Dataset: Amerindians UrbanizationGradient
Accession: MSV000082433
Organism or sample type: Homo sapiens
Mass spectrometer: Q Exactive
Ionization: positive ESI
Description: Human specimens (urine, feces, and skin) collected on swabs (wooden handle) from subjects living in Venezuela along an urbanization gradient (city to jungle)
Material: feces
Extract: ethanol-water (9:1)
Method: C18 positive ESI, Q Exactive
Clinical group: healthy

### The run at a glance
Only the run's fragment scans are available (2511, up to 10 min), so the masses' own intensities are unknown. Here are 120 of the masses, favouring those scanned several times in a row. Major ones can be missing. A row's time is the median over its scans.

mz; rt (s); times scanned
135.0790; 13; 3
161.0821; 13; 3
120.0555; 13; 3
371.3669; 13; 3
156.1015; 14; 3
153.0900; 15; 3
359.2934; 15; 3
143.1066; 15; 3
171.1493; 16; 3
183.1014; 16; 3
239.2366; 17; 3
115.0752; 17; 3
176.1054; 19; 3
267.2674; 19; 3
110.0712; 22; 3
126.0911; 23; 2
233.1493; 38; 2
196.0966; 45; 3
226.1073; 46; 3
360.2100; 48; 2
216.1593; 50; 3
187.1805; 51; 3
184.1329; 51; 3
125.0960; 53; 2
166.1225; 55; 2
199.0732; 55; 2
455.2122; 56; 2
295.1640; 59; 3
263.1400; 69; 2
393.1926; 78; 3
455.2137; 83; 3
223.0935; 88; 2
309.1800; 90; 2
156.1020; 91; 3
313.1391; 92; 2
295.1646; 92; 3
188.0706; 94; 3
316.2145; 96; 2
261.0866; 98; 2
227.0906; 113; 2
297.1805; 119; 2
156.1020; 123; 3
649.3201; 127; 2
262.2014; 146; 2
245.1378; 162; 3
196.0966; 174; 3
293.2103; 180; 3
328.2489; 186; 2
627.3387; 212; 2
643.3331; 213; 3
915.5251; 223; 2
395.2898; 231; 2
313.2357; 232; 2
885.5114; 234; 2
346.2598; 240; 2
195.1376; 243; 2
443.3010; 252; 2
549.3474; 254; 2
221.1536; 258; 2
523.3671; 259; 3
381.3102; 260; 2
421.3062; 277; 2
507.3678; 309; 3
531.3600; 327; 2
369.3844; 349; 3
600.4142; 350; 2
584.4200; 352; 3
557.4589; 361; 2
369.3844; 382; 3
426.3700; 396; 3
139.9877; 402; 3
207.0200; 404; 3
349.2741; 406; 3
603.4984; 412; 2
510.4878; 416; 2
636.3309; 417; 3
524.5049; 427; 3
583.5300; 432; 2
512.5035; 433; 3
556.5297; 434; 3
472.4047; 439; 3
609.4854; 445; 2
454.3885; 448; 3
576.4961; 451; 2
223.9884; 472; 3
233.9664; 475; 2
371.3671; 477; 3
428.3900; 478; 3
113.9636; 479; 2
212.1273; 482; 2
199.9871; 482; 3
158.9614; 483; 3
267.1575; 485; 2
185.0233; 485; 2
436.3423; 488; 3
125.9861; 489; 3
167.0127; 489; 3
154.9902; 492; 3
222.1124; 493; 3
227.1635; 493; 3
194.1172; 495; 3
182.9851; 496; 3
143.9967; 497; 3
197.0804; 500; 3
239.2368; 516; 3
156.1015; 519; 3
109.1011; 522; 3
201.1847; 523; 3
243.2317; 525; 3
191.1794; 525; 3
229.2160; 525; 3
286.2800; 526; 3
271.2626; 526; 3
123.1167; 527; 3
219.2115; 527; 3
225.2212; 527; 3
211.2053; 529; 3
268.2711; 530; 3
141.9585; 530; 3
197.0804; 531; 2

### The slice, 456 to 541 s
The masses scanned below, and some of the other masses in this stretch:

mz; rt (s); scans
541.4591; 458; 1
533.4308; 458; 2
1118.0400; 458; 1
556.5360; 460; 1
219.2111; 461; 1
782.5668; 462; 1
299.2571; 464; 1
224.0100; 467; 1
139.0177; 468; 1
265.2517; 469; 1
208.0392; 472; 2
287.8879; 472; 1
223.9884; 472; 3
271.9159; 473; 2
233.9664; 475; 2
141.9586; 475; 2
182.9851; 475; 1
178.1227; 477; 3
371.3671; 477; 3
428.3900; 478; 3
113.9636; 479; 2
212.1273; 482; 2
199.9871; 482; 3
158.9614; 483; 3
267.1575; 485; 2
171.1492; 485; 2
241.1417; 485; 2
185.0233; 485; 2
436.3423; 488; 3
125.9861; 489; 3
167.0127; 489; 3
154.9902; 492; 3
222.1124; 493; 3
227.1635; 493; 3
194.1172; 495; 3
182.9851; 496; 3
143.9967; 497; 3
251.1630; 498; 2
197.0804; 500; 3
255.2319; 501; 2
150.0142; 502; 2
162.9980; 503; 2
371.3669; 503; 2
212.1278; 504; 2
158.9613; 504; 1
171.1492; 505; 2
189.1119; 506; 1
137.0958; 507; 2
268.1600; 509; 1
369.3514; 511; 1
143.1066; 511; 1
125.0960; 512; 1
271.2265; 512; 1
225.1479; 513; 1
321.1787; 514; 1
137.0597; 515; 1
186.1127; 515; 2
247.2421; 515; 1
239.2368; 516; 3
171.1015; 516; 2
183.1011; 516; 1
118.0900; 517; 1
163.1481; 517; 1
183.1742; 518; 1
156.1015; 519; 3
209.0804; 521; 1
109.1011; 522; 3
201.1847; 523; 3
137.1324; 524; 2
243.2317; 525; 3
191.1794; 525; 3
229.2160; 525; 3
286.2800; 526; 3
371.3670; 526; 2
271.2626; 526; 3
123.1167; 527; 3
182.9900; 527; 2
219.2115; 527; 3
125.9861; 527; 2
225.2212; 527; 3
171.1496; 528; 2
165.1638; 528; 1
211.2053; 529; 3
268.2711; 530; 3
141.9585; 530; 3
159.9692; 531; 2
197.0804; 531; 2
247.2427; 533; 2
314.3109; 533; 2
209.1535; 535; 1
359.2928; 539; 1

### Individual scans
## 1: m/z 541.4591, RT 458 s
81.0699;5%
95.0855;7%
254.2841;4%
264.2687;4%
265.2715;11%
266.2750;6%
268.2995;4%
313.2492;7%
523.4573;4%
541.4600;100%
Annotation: By mass alone: 95.0855 C7H11+, 81.0699 C6H9+.

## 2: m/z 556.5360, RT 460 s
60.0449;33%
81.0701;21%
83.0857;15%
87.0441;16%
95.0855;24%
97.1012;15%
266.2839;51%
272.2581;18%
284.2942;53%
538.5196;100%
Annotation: By mass alone: 97.1012 C7H13+, 95.0855 C7H11+, 87.0441 C4H7O2+, 83.0857 C6H11+, 81.0701 C6H9+, 60.0449 C2H6NO+.

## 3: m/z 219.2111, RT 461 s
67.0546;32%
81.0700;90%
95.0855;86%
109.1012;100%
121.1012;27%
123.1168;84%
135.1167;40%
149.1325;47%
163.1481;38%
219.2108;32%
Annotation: Composition C16H27+; not identified further.
Peak formulas, by exact mass:
- m/z 67.0546 C5H7+
- m/z 81.0700 C6H9+
- m/z 95.0855 C7H11+
- m/z 109.1012 C8H13+
- m/z 123.1168 C9H15+ (C7H12 lost)
- m/z 149.1325 C11H17+ (C5H10 lost)
- m/z 163.1481 C12H19+ (C4H8 lost)
- m/z 219.2108 C16H27+ precursor

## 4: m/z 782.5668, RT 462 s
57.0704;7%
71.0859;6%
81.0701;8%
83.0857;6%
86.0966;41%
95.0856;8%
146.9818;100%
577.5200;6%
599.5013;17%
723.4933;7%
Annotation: [M+Na]+ of PC 34:1, C42H82NO8P.
Peak formulas, by exact mass:
- m/z 57.0704 C4H9+
- m/z 71.0859 C5H11+
- m/z 81.0701 C6H9+
- m/z 83.0857 C6H11+
- m/z 86.0966 C5H12N+
- m/z 95.0856 C7H11+
- m/z 146.9818 C2H5NaO4P+
- m/z 723.4933 C39H73NaO8P+ (C3H9N lost)

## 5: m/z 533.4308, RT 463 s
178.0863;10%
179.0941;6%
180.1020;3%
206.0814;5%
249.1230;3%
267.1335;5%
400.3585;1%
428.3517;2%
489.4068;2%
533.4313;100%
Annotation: Candidate ion formulas, none certain: C32H57N2O4+, score 0.58. Under C32H57N2O4+: fragments: 489.4068 C30H53N2O3+, 428.3517 C28H46NO2+, 400.3585 C27H46NO+, 267.1335 C13H19N2O4+, 249.1230 C13H17N2O3+, 206.0814 C11H12NO3+, 180.1020 C10H14NO2+, 178.0863 C10H12NO2+.

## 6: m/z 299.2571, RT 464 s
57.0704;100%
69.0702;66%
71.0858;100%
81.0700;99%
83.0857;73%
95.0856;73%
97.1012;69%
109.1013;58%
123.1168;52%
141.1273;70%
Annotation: Composition C18H35O3+; not identified further. Class: Fatty Acyls.
Peak formulas, by exact mass:
- m/z 57.0704 C4H9+
- m/z 69.0702 C5H9+
- m/z 71.0858 C5H11+
- m/z 81.0700 C6H9+
- m/z 83.0857 C6H11+
- m/z 95.0856 C7H11+
- m/z 97.1012 C7H13+
- m/z 109.1013 C8H13+
- m/z 123.1168 C9H15+
- m/z 141.1273 C9H17O+

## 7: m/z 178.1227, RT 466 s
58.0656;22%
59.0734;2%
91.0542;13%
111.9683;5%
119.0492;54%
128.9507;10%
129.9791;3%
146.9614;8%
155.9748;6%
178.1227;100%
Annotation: Composition C11H16NO+; not identified further.
Peak formulas, by exact mass:
- m/z 58.0656 C3H8N+
- m/z 91.0542 C7H7+ (C4H9NO lost)
- m/z 119.0492 C8H7O+ (C3H9N lost)
- m/z 178.1227 C11H16NO+ precursor
Ranked candidates for C11H16NO [M]+:
- (2-formylphenyl)methyl-trimethylazanium, C[N+](C)(C)Cc1ccccc1C=O (28%)
- trimethyl(phenacyl)azanium, C[N+](C)(C)CC(=O)c1ccccc1 (17%)
- (3-formylphenyl)methyl-trimethylazanium, C[N+](C)(C)Cc1cccc(C=O)c1 (11%)
- (4-formylphenyl)methyl-trimethylazanium, C[N+](C)(C)Cc1ccc(C=O)cc1 (7%)
- none of these (37%)

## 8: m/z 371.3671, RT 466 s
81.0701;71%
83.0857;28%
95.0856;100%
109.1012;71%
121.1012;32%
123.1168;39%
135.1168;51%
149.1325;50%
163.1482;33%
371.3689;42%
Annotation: Composition C27H47+; not identified further.
Peak formulas, by exact mass:
- m/z 81.0701 C6H9+
- m/z 83.0857 C6H11+
- m/z 95.0856 C7H11+
- m/z 109.1012 C8H13+
- m/z 123.1168 C9H15+
- m/z 149.1325 C11H17+
- m/z 163.1482 C12H19+
- m/z 371.3689 C27H47+ precursor

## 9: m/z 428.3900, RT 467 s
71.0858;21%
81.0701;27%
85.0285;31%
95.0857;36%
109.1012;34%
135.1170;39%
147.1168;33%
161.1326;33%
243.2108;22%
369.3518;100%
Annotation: Ion formula probably C29H50NO+.
Peak formulas, by exact mass:
- m/z 71.0858 C5H11+
- m/z 81.0701 C6H9+
- m/z 95.0857 C7H11+
- m/z 109.1012 C8H13+
- m/z 147.1168 C11H15+
- m/z 161.1326 C12H17+
- m/z 243.2108 C18H27+
- m/z 369.3518 C27H45+ (C2H5NO lost)

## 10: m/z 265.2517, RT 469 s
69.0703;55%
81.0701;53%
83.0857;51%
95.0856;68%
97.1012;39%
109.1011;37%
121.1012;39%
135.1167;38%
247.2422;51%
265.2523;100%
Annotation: Composition C18H33O+; not identified further.
Peak formulas, by exact mass:
- m/z 69.0703 C5H9+
- m/z 81.0701 C6H9+
- m/z 83.0857 C6H11+
- m/z 95.0856 C7H11+
- m/z 97.1012 C7H13+
- m/z 109.1011 C8H13+
- m/z 247.2422 C18H31+ (H2O lost)
- m/z 265.2523 C18H33O+ precursor

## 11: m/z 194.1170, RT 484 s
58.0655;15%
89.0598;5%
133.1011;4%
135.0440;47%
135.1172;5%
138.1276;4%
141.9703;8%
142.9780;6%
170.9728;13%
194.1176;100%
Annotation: Composition C11H16NO2+; not identified further.
Peak formulas, by exact mass:
- m/z 58.0655 C3H8N+
- m/z 133.1011 C10H13+ (CH3NO2 lost)
- m/z 135.0440 C8H7O2+ (C3H9N lost)
- m/z 138.1276 C9H16N+ (C2O2 lost)
- m/z 194.1176 C11H16NO2+ precursor
Ranked candidates:
- 4-[2-(methylamino)propyl]benzoic acid, CNC(C)Cc1ccc(C(=O)O)cc1 as [M+H]+ (6%)
- 3,4-Methylenedioxy-N-methylamphetamine (MDMA), CNC(C)Cc1ccc2c(c1)OCO2 as [M+H]+ (6%)
- (4-carboxyphenyl)methyl-trimethylazanium, C[N+](C)(C)Cc1ccc(C(=O)O)cc1 as [M]+ (5%)
- none of these (83%)

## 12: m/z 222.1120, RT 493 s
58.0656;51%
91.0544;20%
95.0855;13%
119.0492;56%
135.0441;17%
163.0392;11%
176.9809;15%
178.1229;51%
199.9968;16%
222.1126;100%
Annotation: Composition C12H16NO3+; not identified further.
Peak formulas, by exact mass:
- m/z 58.0656 C3H8N+
- m/z 91.0544 C7H7+
- m/z 95.0855 C7H11+
- m/z 119.0492 C8H7O+
- m/z 135.0441 C8H7O2+ (C4H9NO lost)
- m/z 163.0392 C9H7O3+ (C3H9N lost)
- m/z 178.1229 C11H16NO+ (CO2 lost)
- m/z 222.1126 C12H16NO3+ precursor
Ranked candidates for C12H16NO3 [M]+:
- C[N+](C)(C)CC(=O)c1ccc(C(=O)O)cc1 (in silico) (10%)
- C[N+](C)(C)C(C(=O)O)C(=O)c1ccccc1 (in silico) (10%)
- none of these (80%)

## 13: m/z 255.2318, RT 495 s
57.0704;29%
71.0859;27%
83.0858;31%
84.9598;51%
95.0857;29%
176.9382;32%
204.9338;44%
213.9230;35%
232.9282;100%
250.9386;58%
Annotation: Composition C16H31O2+; not identified further. Much of the strong signal is not assigned to this ion.

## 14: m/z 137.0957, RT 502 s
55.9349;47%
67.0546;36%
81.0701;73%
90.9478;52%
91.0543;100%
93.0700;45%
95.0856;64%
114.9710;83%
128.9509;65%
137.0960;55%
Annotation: Composition C9H13O+; not identified further.
Peak formulas, by exact mass:
- m/z 67.0546 C5H7+ (C4H6O lost)
- m/z 81.0701 C6H9+ (C3H4O lost)
- m/z 91.0543 C7H7+ (C2H6O lost)
- m/z 93.0700 C7H9+ (C2H4O lost)
- m/z 95.0856 C7H11+ (C2H2O lost)
- m/z 137.0960 C9H13O+ precursor

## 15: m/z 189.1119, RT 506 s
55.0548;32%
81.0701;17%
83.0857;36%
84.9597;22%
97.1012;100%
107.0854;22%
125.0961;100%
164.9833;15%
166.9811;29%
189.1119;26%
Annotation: Ion C9H17O4+, likely [M+H]+ of C9H16O4; structure open.
Peak formulas, by exact mass:
- m/z 55.0548 C4H7+
- m/z 81.0701 C6H9+
- m/z 83.0857 C6H11+
- m/z 97.1012 C7H13+ (C2H4O4 lost)
- m/z 107.0854 C8H11+
- m/z 125.0961 C8H13O+ (CH2O2 + H2O lost)
- m/z 189.1119 C9H17O4+ precursor
Ranked candidates for C9H16O4 [M+H]+:
- Azelaic acid, O=C(O)CCCCCCCC(=O)O (14%)
- none of these (86%)

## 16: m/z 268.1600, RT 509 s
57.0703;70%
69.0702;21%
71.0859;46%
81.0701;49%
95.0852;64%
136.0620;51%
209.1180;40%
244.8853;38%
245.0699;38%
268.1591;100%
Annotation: By mass alone: 71.0859 C5H11+, 57.0703 C4H9+.

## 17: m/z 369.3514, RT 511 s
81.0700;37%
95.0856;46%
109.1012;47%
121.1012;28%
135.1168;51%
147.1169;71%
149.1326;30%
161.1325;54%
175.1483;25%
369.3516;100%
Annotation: Composition C27H45+; not identified further. Class: Steroids and steroid derivatives.
Peak formulas, by exact mass:
- m/z 81.0700 C6H9+
- m/z 95.0856 C7H11+
- m/z 109.1012 C8H13+
- m/z 147.1169 C11H15+
- m/z 149.1326 C11H17+
- m/z 161.1325 C12H17+
- m/z 175.1483 C13H19+
- m/z 369.3516 C27H45+ precursor

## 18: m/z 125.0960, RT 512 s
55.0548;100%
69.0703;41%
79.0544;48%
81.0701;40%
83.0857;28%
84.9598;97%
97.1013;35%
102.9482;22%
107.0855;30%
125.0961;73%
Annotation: Composition C8H13O+; not identified further.
Peak formulas, by exact mass:
- m/z 55.0548 C4H7+ (C4H6O lost)
- m/z 69.0703 C5H9+ (C3H4O lost)
- m/z 79.0544 C6H7+ (C2H6O lost)
- m/z 81.0701 C6H9+ (C2H4O lost)
- m/z 83.0857 C6H11+ (C2H2O lost)
- m/z 97.1013 C7H13+ (CO lost)
- m/z 107.0855 C8H11+ (H2O lost)
- m/z 125.0961 C8H13O+ precursor

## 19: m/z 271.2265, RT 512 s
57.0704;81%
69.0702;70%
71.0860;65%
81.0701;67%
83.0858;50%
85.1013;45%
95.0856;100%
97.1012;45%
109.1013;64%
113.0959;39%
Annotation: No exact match. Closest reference: FA 18:2;O ([M+H]+ 297.2424), shifted by -26.0157 (-C2H2). 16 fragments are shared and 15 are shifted. Likely C16H30O3, observed as [M+H]+. Most simply C2H2 fewer, position undetermined. The scaffold is a hypothesis.
Peak formulas, by exact mass:
- m/z 57.0704 C4H9+
- m/z 69.0702 C5H9+
- m/z 71.0860 C5H11+
- m/z 81.0701 C6H9+
- m/z 83.0858 C6H11+
- m/z 85.1013 C6H13+
- m/z 95.0856 C7H11+
- m/z 97.1012 C7H13+
- m/z 109.1013 C8H13+
- m/z 113.0959 C7H13O+

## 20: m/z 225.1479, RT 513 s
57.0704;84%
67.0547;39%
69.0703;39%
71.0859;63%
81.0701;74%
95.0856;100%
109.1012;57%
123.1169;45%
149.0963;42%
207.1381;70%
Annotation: Ion C13H21O3+, likely [M+H]+ of C13H20O3; structure open.
Peak formulas, by exact mass:
- m/z 57.0704 C4H9+
- m/z 67.0547 C5H7+
- m/z 69.0703 C5H9+
- m/z 71.0859 C5H11+
- m/z 81.0701 C6H9+
- m/z 95.0856 C7H11+
- m/z 109.1012 C8H13+
- m/z 123.1169 C9H15+
- m/z 149.0963 C10H13O+ (C3H8O2 lost)
- m/z 207.1381 C13H19O2+ (H2O lost)

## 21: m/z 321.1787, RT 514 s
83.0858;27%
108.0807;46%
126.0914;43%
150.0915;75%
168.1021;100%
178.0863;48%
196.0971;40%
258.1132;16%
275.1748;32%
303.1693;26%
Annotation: Ion C17H25N2O4+, likely [M+H]+ of C17H24N2O4; structure open.
Peak formulas, by exact mass:
- m/z 83.0858 C6H11+
- m/z 108.0807 C7H10N+
- m/z 126.0914 C7H12NO+
- m/z 150.0915 C9H12NO+
- m/z 168.1021 C9H14NO2+
- m/z 178.0863 C10H12NO2+
- m/z 196.0971 C10H14NO3+
- m/z 258.1132 C15H16NO3+
- m/z 275.1748 C16H23N2O2+ (CH2O2 lost)
- m/z 303.1693 C17H23N2O3+ (H2O lost)

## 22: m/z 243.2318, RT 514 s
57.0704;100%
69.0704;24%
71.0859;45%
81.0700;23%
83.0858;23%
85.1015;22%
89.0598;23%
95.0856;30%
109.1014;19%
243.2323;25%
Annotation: Level 3: C15H30O2 | [M+H]+ | Pentadecanoic acid or isomer | OC(=O)CCCCCCCCCCCCCC Lipid shorthand: FA 15:0. Branching and double-bond position are not determined by this spectrum. Compound class: Lipids and lipid-like molecules / Fatty Acyls.
Peak formulas, by exact mass:
- m/z 57.0704 C4H9+
- m/z 69.0704 C5H9+
- m/z 71.0859 C5H11+
- m/z 81.0700 C6H9+
- m/z 83.0858 C6H11+
- m/z 85.1015 C6H13+
- m/z 95.0856 C7H11+
- m/z 243.2323 C15H31O2+ precursor

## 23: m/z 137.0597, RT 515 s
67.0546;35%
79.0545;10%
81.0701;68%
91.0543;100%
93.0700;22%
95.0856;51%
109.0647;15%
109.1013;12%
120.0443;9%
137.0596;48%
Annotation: Composition C8H9O2+; not identified further.
Peak formulas, by exact mass:
- m/z 67.0546 C5H7+ (C3H2O2 lost)
- m/z 79.0545 C6H7+ (C2H2O2 lost)
- m/z 81.0701 C6H9+ (C2O2 lost)
- m/z 91.0543 C7H7+ (CH2O2 lost)
- m/z 93.0700 C7H9+ (CO2 lost)
- m/z 109.0647 C7H9O+ (CO lost)
- m/z 137.0596 C8H9O2+ precursor

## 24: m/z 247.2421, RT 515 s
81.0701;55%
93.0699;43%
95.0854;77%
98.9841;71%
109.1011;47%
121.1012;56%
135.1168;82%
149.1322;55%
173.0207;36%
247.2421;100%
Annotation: By mass alone: 149.1322 C11H17+, 109.1011 C8H13+, 95.0854 C7H11+, 93.0699 C7H9+, 81.0701 C6H9+.

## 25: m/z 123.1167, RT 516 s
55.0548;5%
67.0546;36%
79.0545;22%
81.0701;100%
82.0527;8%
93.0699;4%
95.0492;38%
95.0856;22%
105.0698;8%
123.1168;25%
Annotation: Composition C9H15+; not identified further.
Peak formulas, by exact mass:
- m/z 55.0548 C4H7+ (C5H8 lost)
- m/z 67.0546 C5H7+ (C4H8 lost)
- m/z 79.0545 C6H7+ (C3H8 lost)
- m/z 81.0701 C6H9+ (C3H6 lost)
- m/z 93.0699 C7H9+ (C2H6 lost)
- m/z 95.0856 C7H11+ (C2H4 lost)
- m/z 123.1168 C9H15+ precursor

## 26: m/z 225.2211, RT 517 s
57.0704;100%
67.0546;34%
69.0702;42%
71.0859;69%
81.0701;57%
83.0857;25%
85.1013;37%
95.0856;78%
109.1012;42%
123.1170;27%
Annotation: Elutes with scan 22, and the two masses fit one molecule, C15H30O2, as [M+H]+ there and [M+H-H2O]+ here. That would make the ion C15H29O+.
Peak formulas, by exact mass:
- m/z 57.0704 C4H9+
- m/z 67.0546 C5H7+
- m/z 69.0702 C5H9+
- m/z 71.0859 C5H11+
- m/z 81.0701 C6H9+
- m/z 83.0857 C6H11+
- m/z 85.1013 C6H13+
- m/z 95.0856 C7H11+
- m/z 109.1012 C8H13+
- m/z 123.1170 C9H15+

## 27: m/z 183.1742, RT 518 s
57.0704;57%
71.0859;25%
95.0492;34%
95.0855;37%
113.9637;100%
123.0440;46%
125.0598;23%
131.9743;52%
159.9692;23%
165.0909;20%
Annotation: Composition C12H23O+; not identified further. Much of the strong signal is not assigned to this ion.

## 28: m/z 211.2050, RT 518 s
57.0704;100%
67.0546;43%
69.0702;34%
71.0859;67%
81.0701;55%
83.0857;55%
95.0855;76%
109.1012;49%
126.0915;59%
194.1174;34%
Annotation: By mass alone: 109.1012 C8H13+, 95.0855 C7H11+, 83.0857 C6H11+, 81.0701 C6H9+, 71.0859 C5H11+, 69.0702 C5H9+, 67.0546 C5H7+, 57.0704 C4H9+.

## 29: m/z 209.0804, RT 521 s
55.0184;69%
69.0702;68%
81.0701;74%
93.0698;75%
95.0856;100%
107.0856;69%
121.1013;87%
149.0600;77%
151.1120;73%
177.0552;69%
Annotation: Composition C11H13O4+; not identified further.
Peak formulas, by exact mass:
- m/z 55.0184 C3H3O+
- m/z 69.0702 C5H9+
- m/z 81.0701 C6H9+
- m/z 93.0698 C7H9+
- m/z 95.0856 C7H11+
- m/z 107.0856 C8H11+
- m/z 149.0600 C9H9O2+ (C2H4O2 lost)
- m/z 177.0552 C10H9O3+ (CH4O lost)

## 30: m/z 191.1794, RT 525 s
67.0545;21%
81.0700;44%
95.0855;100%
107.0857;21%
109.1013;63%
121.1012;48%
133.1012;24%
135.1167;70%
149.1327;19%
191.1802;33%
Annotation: Composition C14H23+; not identified further.
Peak formulas, by exact mass:
- m/z 67.0545 C5H7+
- m/z 81.0700 C6H9+
- m/z 95.0855 C7H11+ (C7H12 lost)
- m/z 107.0857 C8H11+ (C6H12 lost)
- m/z 109.1013 C8H13+ (C6H10 lost)
- m/z 133.1012 C10H13+ (C4H10 lost)
- m/z 149.1327 C11H17+ (C3H6 lost)
- m/z 191.1802 C14H23+ precursor

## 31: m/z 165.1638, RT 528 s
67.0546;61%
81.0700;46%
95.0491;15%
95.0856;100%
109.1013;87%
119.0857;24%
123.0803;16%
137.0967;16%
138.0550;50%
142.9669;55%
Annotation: Precursor loses C4H8 to 109.1013. Candidate ion formulas, none certain: C12H21+, score 0.58. Under C12H21+: fragment formulas: 109.1013 C8H13+, 95.0856 C7H11+, 81.0700 C6H9+, 67.0546 C5H7+.

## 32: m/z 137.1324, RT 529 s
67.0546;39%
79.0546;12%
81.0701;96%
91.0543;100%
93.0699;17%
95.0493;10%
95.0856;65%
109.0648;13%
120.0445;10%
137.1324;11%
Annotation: Composition C10H17+; not identified further. Class: Unsaturated hydrocarbons.
Peak formulas, by exact mass:
- m/z 67.0546 C5H7+ (C5H10 lost)
- m/z 79.0546 C6H7+ (C4H10 lost)
- m/z 81.0701 C6H9+ (C4H8 lost)
- m/z 93.0699 C7H9+ (C3H8 lost)
- m/z 95.0856 C7H11+ (C3H6 lost)
- m/z 137.1324 C10H17+ precursor

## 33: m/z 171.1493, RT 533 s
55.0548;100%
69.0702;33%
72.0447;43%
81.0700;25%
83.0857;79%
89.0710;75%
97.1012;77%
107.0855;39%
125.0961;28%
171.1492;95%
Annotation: Composition C9H19N2O+; not identified further.
Peak formulas, by exact mass:
- m/z 55.0548 C4H7+
- m/z 69.0702 C5H9+
- m/z 72.0447 C3H6NO+ (C6H13N lost)
- m/z 81.0700 C6H9+ (C3H10N2O lost)
- m/z 83.0857 C6H11+ (C3H8N2O lost)
- m/z 89.0710 C3H9N2O+ (C6H10 lost)
- m/z 97.1012 C7H13+ (C2H6N2O lost)
- m/z 107.0855 C8H11+
- m/z 125.0961 C8H13O+ (CH6N2 lost)
- m/z 171.1492 C9H19N2O+ precursor

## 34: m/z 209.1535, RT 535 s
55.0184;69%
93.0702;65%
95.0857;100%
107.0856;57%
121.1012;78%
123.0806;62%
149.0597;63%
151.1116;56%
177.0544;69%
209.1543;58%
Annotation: Ion C13H21O2+, likely [M+H]+ of C13H20O2; structure open.
Peak formulas, by exact mass:
- m/z 55.0184 C3H3O+
- m/z 93.0702 C7H9+
- m/z 95.0857 C7H11+
- m/z 107.0856 C8H11+
- m/z 123.0806 C8H11O+ (C5H10O lost)
- m/z 151.1116 C10H15O+ (C3H6O lost)
- m/z 209.1543 C13H21O2+ precursor

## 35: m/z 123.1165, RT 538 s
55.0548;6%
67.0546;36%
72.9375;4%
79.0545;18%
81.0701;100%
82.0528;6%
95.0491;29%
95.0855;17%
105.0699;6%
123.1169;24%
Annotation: Composition C9H15+; not identified further.
Peak formulas, by exact mass:
- m/z 55.0548 C4H7+ (C5H8 lost)
- m/z 67.0546 C5H7+ (C4H8 lost)
- m/z 79.0545 C6H7+ (C3H8 lost)
- m/z 81.0701 C6H9+ (C3H6 lost)
- m/z 95.0855 C7H11+ (C2H4 lost)
- m/z 123.1169 C9H15+ precursor

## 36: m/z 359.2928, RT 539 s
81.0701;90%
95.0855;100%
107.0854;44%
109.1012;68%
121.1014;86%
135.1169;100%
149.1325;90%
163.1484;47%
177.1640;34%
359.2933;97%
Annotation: [M+H-H2O]+, C24H40O3, CC(CCC(=O)O)C1CCC2C3CCC4CC(O)CCC4(C)C3CCC12C, Lithocholic acid [level 2].
Peak formulas, by exact mass:
- m/z 81.0701 C6H9+
- m/z 95.0855 C7H11+
- m/z 107.0854 C8H11+
- m/z 109.1012 C8H13+
- m/z 149.1325 C11H17+
- m/z 163.1484 C12H19+
- m/z 177.1640 C13H21+
- m/z 359.2933 C24H39O2+ precursor

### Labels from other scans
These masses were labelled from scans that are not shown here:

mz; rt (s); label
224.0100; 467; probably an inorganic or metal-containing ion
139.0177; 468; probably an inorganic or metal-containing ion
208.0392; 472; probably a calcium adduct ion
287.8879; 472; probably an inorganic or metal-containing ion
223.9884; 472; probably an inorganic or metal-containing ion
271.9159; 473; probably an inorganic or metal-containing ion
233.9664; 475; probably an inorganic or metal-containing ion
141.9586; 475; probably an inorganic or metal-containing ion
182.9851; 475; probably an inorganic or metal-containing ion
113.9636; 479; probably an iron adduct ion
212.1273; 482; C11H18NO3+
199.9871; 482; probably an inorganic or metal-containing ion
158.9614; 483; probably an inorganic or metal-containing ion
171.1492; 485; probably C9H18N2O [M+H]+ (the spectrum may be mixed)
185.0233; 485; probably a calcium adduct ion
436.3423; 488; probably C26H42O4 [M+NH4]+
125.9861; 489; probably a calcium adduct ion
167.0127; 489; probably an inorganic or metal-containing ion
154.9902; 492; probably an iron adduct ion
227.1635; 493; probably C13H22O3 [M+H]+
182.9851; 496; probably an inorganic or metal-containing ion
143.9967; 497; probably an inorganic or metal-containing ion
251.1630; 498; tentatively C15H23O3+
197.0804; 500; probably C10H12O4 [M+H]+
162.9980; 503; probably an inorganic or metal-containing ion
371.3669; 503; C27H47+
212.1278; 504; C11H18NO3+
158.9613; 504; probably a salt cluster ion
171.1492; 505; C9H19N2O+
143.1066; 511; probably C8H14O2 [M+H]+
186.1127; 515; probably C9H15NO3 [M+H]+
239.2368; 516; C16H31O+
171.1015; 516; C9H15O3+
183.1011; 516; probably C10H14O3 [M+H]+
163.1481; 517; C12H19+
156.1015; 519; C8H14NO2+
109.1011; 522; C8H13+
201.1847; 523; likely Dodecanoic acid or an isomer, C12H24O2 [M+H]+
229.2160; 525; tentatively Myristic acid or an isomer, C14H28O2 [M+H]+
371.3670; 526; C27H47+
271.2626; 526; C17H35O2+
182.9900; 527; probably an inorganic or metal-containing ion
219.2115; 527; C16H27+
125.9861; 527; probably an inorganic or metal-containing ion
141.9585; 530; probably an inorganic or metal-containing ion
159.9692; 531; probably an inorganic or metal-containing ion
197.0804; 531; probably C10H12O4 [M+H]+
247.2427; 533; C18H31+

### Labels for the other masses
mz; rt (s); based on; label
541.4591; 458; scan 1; no label
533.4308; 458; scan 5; no label
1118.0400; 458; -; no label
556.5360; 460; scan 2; no label
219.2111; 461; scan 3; C16H27+
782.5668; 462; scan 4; PC 34:1, C42H82NO8P [M+Na]+
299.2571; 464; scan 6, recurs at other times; C18H35O3+ (perhaps background, or a peak's tail)
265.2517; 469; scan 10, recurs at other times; C18H33O+ (perhaps background, or a peak's tail)
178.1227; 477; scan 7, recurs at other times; C11H16NO+ (perhaps background, or a peak's tail)
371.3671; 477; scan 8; C27H47+
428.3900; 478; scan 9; tentatively C29H50NO+
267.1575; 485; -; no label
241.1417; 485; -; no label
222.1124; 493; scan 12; C12H16NO3+
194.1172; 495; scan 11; C11H16NO2+
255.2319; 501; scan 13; probably C16H31O2+ (the spectrum may be mixed)
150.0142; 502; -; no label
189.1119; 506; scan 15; probably C9H16O4 [M+H]+
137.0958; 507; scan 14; C9H13O+
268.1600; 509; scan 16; no label
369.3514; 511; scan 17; C27H45+
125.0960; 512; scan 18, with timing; probably [M+H-H2O]+ of the molecule that gives 143.1066 (C8H14O2)
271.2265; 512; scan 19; probably C16H30O3 [M+H]+
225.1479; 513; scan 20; probably C13H20O3 [M+H]+
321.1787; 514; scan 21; probably C17H24N2O4 [M+H]+
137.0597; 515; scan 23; C8H9O2+
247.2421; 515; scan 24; no label
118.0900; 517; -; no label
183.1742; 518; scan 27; probably C12H23O+ (the spectrum may be mixed)
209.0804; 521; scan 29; C11H13O4+
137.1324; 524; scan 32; C10H17+
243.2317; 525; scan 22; tentatively Pentadecanoic acid or an isomer, C15H30O2 [M+H]+
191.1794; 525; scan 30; C14H23+
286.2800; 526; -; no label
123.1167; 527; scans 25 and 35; C9H15+
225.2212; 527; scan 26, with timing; probably [M+H-H2O]+ of the molecule that gives 243.2317 (tentatively Pentadecanoic acid or an isomer)
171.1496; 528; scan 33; C9H19N2O+
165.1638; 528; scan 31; no label
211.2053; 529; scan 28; no label
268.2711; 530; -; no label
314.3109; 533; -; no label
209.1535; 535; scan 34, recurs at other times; probably C13H20O2 [M+H]+ (perhaps background, or a peak's tail)
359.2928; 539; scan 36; putatively Lithocholic acid, C24H40O3 [M+H-H2O]+

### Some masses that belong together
- At 511 s, 2 masses probably come from one molecule, C8H14O2: 143.1066 [M+H]+ and 125.0960 [M+H-H2O]+.
- At 525 s, 2 masses probably come from one molecule, tentatively Pentadecanoic acid or an isomer (C15H30O2): 243.2317 [M+H]+ and 225.2212 [M+H-H2O]+.